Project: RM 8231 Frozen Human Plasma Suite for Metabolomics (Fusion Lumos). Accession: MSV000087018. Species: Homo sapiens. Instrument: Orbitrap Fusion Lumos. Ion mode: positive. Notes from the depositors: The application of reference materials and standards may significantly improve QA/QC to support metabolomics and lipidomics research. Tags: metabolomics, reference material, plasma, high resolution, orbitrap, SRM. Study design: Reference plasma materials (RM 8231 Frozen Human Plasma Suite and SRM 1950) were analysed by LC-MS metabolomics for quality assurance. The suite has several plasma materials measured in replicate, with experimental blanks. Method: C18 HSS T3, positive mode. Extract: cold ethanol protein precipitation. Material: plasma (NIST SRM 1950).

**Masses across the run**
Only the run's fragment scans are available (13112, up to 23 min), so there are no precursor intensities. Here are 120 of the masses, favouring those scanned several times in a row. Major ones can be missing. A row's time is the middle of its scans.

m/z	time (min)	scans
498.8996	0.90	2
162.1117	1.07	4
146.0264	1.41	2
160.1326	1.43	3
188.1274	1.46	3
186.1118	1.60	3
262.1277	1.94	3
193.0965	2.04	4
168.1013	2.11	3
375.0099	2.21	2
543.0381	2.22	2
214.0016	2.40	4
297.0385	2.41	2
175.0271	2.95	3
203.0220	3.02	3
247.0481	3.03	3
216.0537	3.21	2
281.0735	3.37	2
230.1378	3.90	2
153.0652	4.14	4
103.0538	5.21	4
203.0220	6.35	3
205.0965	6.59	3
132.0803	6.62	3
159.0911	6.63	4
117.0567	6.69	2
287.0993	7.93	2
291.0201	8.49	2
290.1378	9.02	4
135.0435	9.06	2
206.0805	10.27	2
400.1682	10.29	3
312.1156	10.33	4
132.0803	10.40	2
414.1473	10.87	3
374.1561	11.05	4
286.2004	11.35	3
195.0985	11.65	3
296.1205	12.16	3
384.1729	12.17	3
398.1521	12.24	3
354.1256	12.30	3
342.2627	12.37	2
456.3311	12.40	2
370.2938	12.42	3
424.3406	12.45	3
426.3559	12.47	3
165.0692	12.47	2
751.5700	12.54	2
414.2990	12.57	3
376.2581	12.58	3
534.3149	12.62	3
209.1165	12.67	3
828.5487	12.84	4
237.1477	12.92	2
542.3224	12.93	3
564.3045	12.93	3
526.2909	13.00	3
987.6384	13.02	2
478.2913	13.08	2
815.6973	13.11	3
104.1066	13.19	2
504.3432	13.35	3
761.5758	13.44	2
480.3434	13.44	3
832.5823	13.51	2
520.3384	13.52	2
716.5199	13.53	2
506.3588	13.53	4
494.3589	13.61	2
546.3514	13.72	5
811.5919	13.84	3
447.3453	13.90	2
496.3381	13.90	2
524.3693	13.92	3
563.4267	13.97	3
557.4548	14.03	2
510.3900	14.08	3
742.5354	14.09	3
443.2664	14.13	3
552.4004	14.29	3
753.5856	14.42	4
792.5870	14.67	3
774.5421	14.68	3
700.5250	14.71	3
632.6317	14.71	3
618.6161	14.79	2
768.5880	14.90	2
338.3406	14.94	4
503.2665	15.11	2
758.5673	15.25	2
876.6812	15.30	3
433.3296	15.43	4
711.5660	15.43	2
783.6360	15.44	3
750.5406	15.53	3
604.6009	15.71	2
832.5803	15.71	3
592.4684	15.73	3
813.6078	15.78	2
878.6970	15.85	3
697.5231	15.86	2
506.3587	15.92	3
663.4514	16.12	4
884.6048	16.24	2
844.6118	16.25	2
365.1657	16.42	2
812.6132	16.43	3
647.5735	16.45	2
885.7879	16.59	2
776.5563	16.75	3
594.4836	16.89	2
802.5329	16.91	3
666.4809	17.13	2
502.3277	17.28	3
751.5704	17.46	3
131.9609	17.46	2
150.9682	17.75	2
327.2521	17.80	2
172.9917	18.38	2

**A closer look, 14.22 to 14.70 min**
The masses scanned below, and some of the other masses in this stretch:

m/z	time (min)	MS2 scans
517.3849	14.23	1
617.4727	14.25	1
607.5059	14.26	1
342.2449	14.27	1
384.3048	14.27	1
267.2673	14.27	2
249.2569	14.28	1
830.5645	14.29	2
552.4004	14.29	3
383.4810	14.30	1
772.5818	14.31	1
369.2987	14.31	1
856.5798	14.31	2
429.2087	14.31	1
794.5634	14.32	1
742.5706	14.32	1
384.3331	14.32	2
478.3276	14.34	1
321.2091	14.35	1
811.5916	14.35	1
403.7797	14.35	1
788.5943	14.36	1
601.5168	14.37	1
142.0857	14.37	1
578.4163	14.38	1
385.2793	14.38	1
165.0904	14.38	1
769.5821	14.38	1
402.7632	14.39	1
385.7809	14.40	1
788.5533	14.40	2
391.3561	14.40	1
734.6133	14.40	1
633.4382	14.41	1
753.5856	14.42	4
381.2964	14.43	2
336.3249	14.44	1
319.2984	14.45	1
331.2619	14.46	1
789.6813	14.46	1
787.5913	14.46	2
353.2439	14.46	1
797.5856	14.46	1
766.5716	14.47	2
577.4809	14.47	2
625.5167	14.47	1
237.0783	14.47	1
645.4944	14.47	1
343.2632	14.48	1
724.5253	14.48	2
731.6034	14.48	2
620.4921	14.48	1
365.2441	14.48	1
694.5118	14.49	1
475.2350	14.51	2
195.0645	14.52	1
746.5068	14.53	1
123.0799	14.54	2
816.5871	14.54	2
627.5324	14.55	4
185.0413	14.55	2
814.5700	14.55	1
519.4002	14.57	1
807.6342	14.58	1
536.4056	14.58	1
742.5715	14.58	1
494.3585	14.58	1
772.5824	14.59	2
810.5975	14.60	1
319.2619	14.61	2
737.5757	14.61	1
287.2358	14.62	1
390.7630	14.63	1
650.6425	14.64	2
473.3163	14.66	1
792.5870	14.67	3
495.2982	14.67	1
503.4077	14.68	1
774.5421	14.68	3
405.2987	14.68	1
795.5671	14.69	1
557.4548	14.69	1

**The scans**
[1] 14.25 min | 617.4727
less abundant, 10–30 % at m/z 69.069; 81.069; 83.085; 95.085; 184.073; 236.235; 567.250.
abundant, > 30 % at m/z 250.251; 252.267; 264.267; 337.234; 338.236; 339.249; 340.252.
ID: The ion is C36H66NaO6+. This ion alone may not settle the call. Much of the strong signal is not assigned to this ion.

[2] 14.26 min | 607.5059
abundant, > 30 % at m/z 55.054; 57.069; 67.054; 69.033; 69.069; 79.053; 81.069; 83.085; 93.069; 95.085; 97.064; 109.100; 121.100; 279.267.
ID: Best ion formula, uncertain: C41H67O3+.
Peak assignments:
- 55.054 C4H7+
- 57.069 C4H9+
- 67.054 C5H7+
- 69.033 C4H5O+
- 69.069 C5H9+
- 79.053 C6H7+
- 81.069 C6H9+
- 83.085 C6H11+
- 93.069 C7H9+
- 95.085 C7H11+
- 97.064 C6H9O+
- 109.100 C8H13+
- 121.100 C9H13+
- 279.267 C19H35O+

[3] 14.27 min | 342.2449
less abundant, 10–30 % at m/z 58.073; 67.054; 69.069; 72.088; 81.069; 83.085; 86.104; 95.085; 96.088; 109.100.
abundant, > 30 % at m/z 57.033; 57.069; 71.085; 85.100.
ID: Candidate ion formulas, none certain: C19H36NO2S+ 0.75. Top candidate: [M+H]+ of C19H35NO2S. If C19H36NO2S+: fragments: 109.100 C8H13+, 95.085 C7H11+, 85.100 C6H13+, 83.085 C6H11+, 81.069 C6H9+, 71.085 C5H11+, 69.069 C5H9+, 67.054 C5H7+, 57.069 C4H9+, 57.033 C3H5O+. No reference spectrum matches.

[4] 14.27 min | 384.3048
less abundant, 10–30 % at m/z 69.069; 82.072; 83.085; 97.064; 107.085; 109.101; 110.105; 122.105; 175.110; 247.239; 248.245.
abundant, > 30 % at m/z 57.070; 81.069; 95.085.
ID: Small ions: 109.101 C8H13+, 107.085 C8H11+, 97.064 C6H9O+, 95.085 C7H11+, 83.085 C6H11+, 81.069 C6H9+, 69.069 C5H9+, 57.070 C4H9+. Formula: undetermined. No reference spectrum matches.

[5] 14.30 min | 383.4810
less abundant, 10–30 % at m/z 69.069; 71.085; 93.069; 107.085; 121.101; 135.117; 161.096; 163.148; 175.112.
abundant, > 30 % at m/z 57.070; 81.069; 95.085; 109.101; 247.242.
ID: Small ions: 121.101 C9H13+, 109.101 C8H13+, 107.085 C8H11+, 95.085 C7H11+, 93.069 C7H9+, 81.069 C6H9+, 71.085 C5H11+, 69.069 C5H9+, 57.070 C4H9+. Formula: undetermined. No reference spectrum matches.

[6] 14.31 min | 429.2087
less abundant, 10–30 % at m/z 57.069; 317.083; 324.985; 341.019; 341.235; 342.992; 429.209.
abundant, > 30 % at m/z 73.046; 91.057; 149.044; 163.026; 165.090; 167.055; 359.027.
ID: Reads as siloxane background ion.

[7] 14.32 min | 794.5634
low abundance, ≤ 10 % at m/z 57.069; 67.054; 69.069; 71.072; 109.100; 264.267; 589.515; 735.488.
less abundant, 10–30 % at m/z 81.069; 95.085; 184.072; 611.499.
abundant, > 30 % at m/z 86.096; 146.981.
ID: Ion C43H82NNaO8P+, likely [M+Na]+ of C43H82NO8P; structure open. Likely class: Glycerophospholipids.
Peak assignments:
- 57.069 C4H9+
- 67.054 C5H7+
- 69.069 C5H9+
- 81.069 C6H9+
- 86.096 C5H12N+
- 95.085 C7H11+
- 109.100 C8H13+
- 146.981 C2H5NaO4P+
- 264.267 C18H34N+
- 589.515 C38H69O4+
- 611.499 C40H67O4+
- 735.488 C40H73NaO8P+ (C3H9N lost)

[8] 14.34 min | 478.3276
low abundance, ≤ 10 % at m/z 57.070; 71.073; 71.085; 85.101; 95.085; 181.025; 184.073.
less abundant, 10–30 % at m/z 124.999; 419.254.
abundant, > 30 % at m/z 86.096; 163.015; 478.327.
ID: A weak lead: LPC 16:0, C24H50NO7P, [M+H-H2O]+.
Peak assignments:
- 57.070 C4H9+
- 71.085 C5H11+
- 85.101 C6H13+
- 86.096 C5H12N+
- 95.085 C7H11+
- 124.999 C2H6O4P+
- 163.015 C5H8O4P+
- 181.025 C5H10O5P+
- 184.073 C5H15NO4P+
- 419.254 C21H40O6P+ (C3H9N lost)
- 478.327 C24H49NO6P+ (precursor)

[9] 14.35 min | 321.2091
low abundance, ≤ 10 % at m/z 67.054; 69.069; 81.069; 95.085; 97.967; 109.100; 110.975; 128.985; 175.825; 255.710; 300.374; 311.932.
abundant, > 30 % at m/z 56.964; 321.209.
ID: Small ions: 109.100 C8H13+, 95.085 C7H11+, 81.069 C6H9+, 69.069 C5H9+, 67.054 C5H7+. Formula: undetermined. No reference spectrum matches.

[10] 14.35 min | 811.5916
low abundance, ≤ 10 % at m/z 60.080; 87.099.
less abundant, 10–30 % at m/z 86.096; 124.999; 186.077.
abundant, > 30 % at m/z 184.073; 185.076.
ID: Best ion formula, uncertain: C43H85N2NaO8P+. This ion alone may not settle the call.
Peak assignments:
- 60.080 C3H10N+
- 86.096 C5H12N+

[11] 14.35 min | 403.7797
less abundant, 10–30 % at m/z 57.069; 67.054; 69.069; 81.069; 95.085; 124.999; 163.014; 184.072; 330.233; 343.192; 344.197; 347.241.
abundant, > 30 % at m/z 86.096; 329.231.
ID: Small ions: 95.085 C7H11+, 86.096 C5H12N+, 81.069 C6H9+, 69.069 C5H9+, 67.054 C5H7+, 57.069 C4H9+. Formula: undetermined. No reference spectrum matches.

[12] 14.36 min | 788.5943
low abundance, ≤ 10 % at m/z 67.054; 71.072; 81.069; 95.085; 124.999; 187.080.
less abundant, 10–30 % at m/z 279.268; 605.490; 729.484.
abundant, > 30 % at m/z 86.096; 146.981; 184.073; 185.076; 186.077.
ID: Small ions: 95.085 C7H11+, 86.096 C5H12N+, 81.069 C6H9+, 67.054 C5H7+. Formula: undetermined. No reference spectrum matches.

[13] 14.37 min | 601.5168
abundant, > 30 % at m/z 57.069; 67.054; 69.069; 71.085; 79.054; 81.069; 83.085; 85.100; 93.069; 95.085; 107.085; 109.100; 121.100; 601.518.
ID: Ion C39H69O4+, likely [M+H-H2O]+ of C39H70O5; structure open. Likely class: Glycerolipids.
Peak assignments:
- 57.069 C4H9+
- 67.054 C5H7+
- 69.069 C5H9+
- 71.085 C5H11+
- 79.054 C6H7+
- 81.069 C6H9+
- 83.085 C6H11+
- 85.100 C6H13+
- 93.069 C7H9+
- 95.085 C7H11+
- 107.085 C8H11+
- 109.100 C8H13+
- 121.100 C9H13+
- 601.518 C39H69O4+ (precursor)

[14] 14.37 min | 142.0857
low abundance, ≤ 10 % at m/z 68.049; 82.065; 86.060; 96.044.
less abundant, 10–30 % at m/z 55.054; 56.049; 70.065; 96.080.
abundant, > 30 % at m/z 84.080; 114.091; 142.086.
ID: Ion C7H12NO2+, likely [M+H]+ of C7H11NO2; structure open.
Ranked candidates for C7H11NO2 [M+H]+:
- 19% 3,5,6,7,8,8a-hexahydro-[1,3]oxazolo[3,4-a]pyridin-1-one, O=C1OCN2CCCCC12
- 12% 4-prop-2-enylmorpholin-3-one, C=CCN1CCOCC1=O
- 9% 6,7,8,8a-tetrahydro-1H-pyrrolo[2,1-c][1,4]oxazin-4-one, O=C1COCC2CCCN12
- 60% something else
Peak assignments:
- 55.054 C4H7+ (C3H5NO2 lost)
- 56.049 C3H6N+ (C4H6O2 lost)
- 68.049 C4H6N+ (C3H6O2 lost)
- 70.065 C4H8N+ (C3H4O2 lost)
- 82.065 C5H8N+ (C2H4O2 lost)
- 84.080 C5H10N+ (C2H2O2 lost)
- 86.060 C4H8NO+ (C3H4O lost)
- 96.044 C5H6NO+ (C2H6O lost)
- 96.080 C6H10N+ (CH2O2 lost)
- 114.091 C6H12NO+ (CO lost)
- 142.086 C7H12NO2+ (precursor)

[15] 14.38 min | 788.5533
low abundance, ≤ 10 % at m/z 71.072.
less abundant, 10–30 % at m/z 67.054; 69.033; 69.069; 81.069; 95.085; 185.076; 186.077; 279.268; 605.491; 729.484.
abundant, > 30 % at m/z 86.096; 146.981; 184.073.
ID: Ion C44H80NNaO7P+, likely [M+Na]+ of C44H80NO7P; structure open. Likely class: Glycerophospholipids.
Peak assignments:
- 67.054 C5H7+
- 69.033 C4H5O+
- 69.069 C5H9+
- 81.069 C6H9+
- 86.096 C5H12N+
- 95.085 C7H11+
- 146.981 C2H5NaO4P+

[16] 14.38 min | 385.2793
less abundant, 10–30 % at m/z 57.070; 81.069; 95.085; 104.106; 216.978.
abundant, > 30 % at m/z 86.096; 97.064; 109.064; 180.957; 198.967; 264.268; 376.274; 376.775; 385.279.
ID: Small ions: 109.064 C7H9O+, 104.106 C5H14NO+, 97.064 C6H9O+, 95.085 C7H11+, 86.096 C5H12N+, 81.069 C6H9+, 57.070 C4H9+. Formula: undetermined. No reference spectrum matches.

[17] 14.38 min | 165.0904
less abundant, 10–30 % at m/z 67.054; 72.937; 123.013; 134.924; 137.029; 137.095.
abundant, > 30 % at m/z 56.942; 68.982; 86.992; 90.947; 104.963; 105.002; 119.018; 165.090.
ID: Best ion formula, uncertain: C10H13O2+. A better scan would help confirm this. Much of the strong signal is not assigned to this ion.

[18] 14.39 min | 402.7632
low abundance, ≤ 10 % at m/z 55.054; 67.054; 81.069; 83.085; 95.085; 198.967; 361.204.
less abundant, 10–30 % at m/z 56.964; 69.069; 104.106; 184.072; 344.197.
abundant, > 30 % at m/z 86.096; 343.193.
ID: Small ions: 104.106 C5H14NO+, 95.085 C7H11+, 86.096 C5H12N+, 83.085 C6H11+, 81.069 C6H9+, 69.069 C5H9+, 67.054 C5H7+, 55.054 C4H7+. Formula: undetermined. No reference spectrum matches.

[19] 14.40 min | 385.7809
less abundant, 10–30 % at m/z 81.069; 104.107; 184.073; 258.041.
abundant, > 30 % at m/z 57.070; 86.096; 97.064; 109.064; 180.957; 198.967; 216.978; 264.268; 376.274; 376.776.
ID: Small ions: 109.064 C7H9O+, 104.107 C5H14NO+, 97.064 C6H9O+, 86.096 C5H12N+, 81.069 C6H9+, 57.070 C4H9+. Formula: undetermined. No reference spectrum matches.

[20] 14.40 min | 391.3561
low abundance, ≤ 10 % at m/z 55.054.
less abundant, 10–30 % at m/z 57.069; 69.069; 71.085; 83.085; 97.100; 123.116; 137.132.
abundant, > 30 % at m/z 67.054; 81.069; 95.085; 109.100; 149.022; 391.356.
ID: The ion is C26H47O2+. Likely class: Fatty Acyls.
Peak assignments:
- 55.054 C4H7+
- 57.069 C4H9+
- 67.054 C5H7+
- 69.069 C5H9+
- 71.085 C5H11+
- 81.069 C6H9+
- 83.085 C6H11+
- 95.085 C7H11+
- 97.100 C7H13+
- 109.100 C8H13+
- 123.116 C9H15+
- 137.132 C10H17+
- 391.356 C26H47O2+ (precursor)

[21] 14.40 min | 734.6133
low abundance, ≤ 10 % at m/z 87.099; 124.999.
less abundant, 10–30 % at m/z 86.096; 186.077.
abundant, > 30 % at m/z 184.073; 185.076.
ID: Small ions: 86.096 C5H12N+. Candidate ion formulas, none certain: C40H85N3O6P+ 0.08. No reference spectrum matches.

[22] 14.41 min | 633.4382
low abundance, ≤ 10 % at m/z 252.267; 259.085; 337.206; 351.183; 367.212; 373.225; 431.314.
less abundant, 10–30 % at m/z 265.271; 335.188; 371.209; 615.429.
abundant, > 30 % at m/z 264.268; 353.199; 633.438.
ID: Formula: undetermined. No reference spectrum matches.

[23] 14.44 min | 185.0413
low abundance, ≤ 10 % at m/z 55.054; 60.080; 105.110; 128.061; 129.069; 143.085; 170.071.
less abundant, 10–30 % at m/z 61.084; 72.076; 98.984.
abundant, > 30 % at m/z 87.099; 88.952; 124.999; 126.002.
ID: Small ions: 55.054 C4H7+. Formula: undetermined. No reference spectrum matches.

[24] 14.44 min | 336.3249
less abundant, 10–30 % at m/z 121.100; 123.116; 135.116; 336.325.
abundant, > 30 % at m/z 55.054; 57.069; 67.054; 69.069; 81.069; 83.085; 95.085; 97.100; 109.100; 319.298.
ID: A weak lead: FA 22:2 amide, C22H41NO, [M+H]+.
Peak assignments:
- 55.054 C4H7+
- 57.069 C4H9+
- 67.054 C5H7+
- 69.069 C5H9+
- 81.069 C6H9+
- 83.085 C6H11+
- 95.085 C7H11+
- 97.100 C7H13+
- 109.100 C8H13+
- 121.100 C9H13+
- 123.116 C9H15+
- 135.116 C10H15+
- 336.325 C22H42NO+ (precursor)

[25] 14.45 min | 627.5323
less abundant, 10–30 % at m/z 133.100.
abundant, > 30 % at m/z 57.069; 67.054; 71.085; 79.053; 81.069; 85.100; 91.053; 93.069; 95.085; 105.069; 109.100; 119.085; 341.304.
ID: Best ion formula, uncertain: C41H71O4+.
Peak assignments:
- 57.069 C4H9+
- 67.054 C5H7+
- 71.085 C5H11+
- 79.053 C6H7+
- 81.069 C6H9+
- 85.100 C6H13+
- 91.053 C7H7+
- 93.069 C7H9+
- 95.085 C7H11+
- 105.069 C8H9+
- 109.100 C8H13+
- 119.085 C9H11+
- 133.100 C10H13+

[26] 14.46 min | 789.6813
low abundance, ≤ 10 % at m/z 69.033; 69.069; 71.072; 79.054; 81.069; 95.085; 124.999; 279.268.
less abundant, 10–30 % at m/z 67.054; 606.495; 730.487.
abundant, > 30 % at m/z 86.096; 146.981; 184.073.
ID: A weak lead: SM 40:0;O2, C45H93N2O6P, [M+H]+.
Peak assignments:
- 67.054 C5H7+
- 69.033 C4H5O+
- 69.069 C5H9+
- 79.054 C6H7+
- 81.069 C6H9+
- 86.096 C5H12N+
- 95.085 C7H11+
- 124.999 C2H6O4P+
- 184.073 C5H15NO4P+

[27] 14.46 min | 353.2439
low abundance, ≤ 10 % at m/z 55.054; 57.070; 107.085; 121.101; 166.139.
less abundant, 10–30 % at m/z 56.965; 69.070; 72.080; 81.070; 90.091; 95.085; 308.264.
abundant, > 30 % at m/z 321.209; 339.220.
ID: The ion is C22H34NaO2+. This ion alone may not settle the call. Much of the strong signal is not assigned to this ion.

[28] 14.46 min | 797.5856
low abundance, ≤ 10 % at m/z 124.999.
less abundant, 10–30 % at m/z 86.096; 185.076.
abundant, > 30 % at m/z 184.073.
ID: Best ion formula, uncertain: C45H83NO8P+.

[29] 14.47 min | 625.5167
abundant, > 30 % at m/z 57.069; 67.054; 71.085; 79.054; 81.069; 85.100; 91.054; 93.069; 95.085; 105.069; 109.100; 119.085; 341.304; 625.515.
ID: Ion C41H69O4+, likely [M+H-H2O]+ of C41H70O5; structure open. Likely class: Glycerolipids.
Peak assignments:
- 57.069 C4H9+
- 67.054 C5H7+
- 71.085 C5H11+
- 79.054 C6H7+
- 81.069 C6H9+
- 85.100 C6H13+
- 91.054 C7H7+
- 93.069 C7H9+
- 95.085 C7H11+
- 105.069 C8H9+
- 109.100 C8H13+
- 119.085 C9H11+
- 625.515 C41H69O4+ (precursor)

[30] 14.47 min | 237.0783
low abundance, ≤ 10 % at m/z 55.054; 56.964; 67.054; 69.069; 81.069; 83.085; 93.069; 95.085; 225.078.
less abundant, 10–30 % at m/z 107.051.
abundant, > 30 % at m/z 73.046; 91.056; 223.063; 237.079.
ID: Reads as siloxane background ion.

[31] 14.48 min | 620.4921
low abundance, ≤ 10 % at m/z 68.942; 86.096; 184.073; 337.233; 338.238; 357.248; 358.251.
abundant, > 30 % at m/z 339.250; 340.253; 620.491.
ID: Best ion formula, uncertain: C36H68NaO6+. The selected precursor is its M+1 isotope peak.

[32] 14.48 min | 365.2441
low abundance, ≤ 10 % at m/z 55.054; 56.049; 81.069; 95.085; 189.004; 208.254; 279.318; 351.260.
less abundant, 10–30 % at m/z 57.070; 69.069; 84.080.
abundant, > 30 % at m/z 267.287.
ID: Small ions: 95.085 C7H11+, 84.080 C5H10N+, 81.069 C6H9+, 69.069 C5H9+, 57.070 C4H9+, 56.049 C3H6N+, 55.054 C4H7+. Formula: undetermined. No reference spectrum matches.

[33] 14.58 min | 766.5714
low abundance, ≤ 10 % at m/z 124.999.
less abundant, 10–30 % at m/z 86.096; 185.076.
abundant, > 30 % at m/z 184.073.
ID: This mass peaks at the same time as that of scan 15, and the two masses fit one molecule, C44H80NO7P, as [M+Na]+ there and [M+H]+ here. Lipid: PC O-36:5 (C44H80NO7P, [M+H]+).
Peak assignments:
- 86.096 C5H12N+
- 124.999 C2H6O4P+
- 184.073 C5H15NO4P+

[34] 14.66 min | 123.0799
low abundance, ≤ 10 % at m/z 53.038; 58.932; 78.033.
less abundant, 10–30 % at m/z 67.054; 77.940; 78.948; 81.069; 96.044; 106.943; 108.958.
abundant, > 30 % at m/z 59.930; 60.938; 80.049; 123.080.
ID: Ion C8H11O+, likely [M+H]+ of C8H10O; structure open. Much of the strong signal is not assigned to this ion.

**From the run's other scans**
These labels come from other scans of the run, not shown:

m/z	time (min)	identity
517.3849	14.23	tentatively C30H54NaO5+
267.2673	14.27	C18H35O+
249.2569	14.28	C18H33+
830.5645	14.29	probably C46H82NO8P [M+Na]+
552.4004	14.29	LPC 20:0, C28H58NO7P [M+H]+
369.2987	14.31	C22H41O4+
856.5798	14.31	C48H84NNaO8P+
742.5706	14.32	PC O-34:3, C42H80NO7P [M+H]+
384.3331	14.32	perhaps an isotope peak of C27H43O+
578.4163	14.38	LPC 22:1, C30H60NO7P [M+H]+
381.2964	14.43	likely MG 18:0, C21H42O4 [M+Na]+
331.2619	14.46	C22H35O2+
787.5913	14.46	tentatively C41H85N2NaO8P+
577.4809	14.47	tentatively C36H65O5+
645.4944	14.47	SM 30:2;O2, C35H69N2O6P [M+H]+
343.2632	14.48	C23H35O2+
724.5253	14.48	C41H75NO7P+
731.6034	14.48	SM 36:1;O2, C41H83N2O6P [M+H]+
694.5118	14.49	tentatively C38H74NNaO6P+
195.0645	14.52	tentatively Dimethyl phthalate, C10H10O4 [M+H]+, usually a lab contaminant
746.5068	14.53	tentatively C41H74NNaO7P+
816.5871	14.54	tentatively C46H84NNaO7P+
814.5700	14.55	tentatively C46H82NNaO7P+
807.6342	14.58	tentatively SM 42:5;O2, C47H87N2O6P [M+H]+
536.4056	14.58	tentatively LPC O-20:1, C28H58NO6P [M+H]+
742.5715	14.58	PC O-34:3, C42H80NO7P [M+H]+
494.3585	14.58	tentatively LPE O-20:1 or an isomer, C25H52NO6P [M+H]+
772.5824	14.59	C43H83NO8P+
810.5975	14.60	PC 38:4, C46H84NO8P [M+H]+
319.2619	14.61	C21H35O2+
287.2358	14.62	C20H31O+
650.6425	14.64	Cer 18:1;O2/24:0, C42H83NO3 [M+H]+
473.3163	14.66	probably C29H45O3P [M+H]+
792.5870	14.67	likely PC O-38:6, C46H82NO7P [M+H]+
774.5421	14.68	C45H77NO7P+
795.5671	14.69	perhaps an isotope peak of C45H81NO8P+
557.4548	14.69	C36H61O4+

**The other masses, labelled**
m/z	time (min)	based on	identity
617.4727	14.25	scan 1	probably C36H66NaO6+ (the spectrum may be mixed)
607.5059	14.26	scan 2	tentatively C41H67O3+
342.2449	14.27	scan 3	not assigned
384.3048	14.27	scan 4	not assigned
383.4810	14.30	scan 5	not assigned
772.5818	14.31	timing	probably [M+H]+ of the molecule that gives 794.5634 (C43H82NO8P)
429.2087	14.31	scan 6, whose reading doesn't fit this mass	not assigned
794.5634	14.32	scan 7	probably C43H82NO8P [M+Na]+
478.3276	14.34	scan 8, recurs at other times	tentatively LPC 16:0, C24H50NO7P [M+H-H2O]+ (perhaps background, or a peak's tail)
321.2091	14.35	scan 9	not assigned
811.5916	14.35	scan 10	tentatively C43H85N2NaO8P+
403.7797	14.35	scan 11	not assigned
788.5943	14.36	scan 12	not assigned
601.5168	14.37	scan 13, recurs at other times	probably C39H70O5 [M+H-H2O]+ (perhaps background, or a peak's tail)
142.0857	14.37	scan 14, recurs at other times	probably C7H11NO2 [M+H]+ (perhaps background, or a peak's tail)
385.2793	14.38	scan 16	not assigned
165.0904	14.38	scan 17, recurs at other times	tentatively C10H13O2+ (the spectrum may be mixed) (perhaps background, or a peak's tail)
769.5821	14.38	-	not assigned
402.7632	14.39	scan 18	not assigned
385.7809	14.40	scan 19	not assigned
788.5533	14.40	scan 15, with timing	probably [M+Na]+ of the molecule that gives 766.5716 (PC O-36:5)
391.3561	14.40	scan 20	C26H47O2+
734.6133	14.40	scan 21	not assigned
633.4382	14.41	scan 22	not assigned
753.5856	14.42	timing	probably [M+Na]+ of the molecule that gives 731.6034 (SM 36:1;O2)
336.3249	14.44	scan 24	tentatively FA 22:2 amide, C22H41NO [M+H]+, usually a lab contaminant
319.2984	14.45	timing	probably [M+H-NH3]+ of the molecule that gives 336.3249 (tentatively FA 22:2 amide), usually a lab contaminant
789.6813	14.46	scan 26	tentatively SM 40:0;O2, C45H93N2O6P [M+H]+
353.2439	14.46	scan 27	probably C22H34NaO2+ (the spectrum may be mixed)
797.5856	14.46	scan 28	perhaps an isotope peak of C45H83NO8P+
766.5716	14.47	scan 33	PC O-36:5, C44H80NO7P [M+H]+
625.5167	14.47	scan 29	probably C41H70O5 [M+H-H2O]+
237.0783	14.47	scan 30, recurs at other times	probably a siloxane background ion (perhaps background, or a peak's tail)
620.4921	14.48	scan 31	perhaps an isotope peak of C36H68NaO6+
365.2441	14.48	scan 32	not assigned
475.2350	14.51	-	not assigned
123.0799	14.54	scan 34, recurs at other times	probably C8H10O [M+H]+ (the spectrum may be mixed) (perhaps background, or a peak's tail)
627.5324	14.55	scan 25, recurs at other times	tentatively C41H71O4+ (perhaps background, or a peak's tail)
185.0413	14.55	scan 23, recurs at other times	not assigned (perhaps background, or a peak's tail)
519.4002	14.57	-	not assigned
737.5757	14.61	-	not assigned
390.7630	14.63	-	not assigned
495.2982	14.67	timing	probably [M+Na]+ of the molecule that gives 473.3163 (C29H45O3P)
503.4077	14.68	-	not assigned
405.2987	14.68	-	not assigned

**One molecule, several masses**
- At 14.32 min, 2 masses probably come from one molecule, C43H82NO8P: 794.5634 [M+Na]+ and 772.5818 [M+H]+.
- At 14.44 min, 2 masses probably come from one molecule, tentatively FA 22:2 amide (C22H41NO), usually a lab contaminant: 336.3249 [M+H]+ and 319.2984 [M+H-NH3]+.
- At 14.47 min, 2 masses probably come from one molecule, PC O-36:5 (C44H80NO7P): 766.5716 [M+H]+ and 788.5533 [M+Na]+.
- At 14.48 min, 2 masses probably come from one molecule, SM 36:1;O2 (C41H83N2O6P): 731.6034 [M+H]+ and 753.5856 [M+Na]+.
- At 14.66 min, 2 masses probably come from one molecule, C29H45O3P: 473.3163 [M+H]+ and 495.2982 [M+Na]+.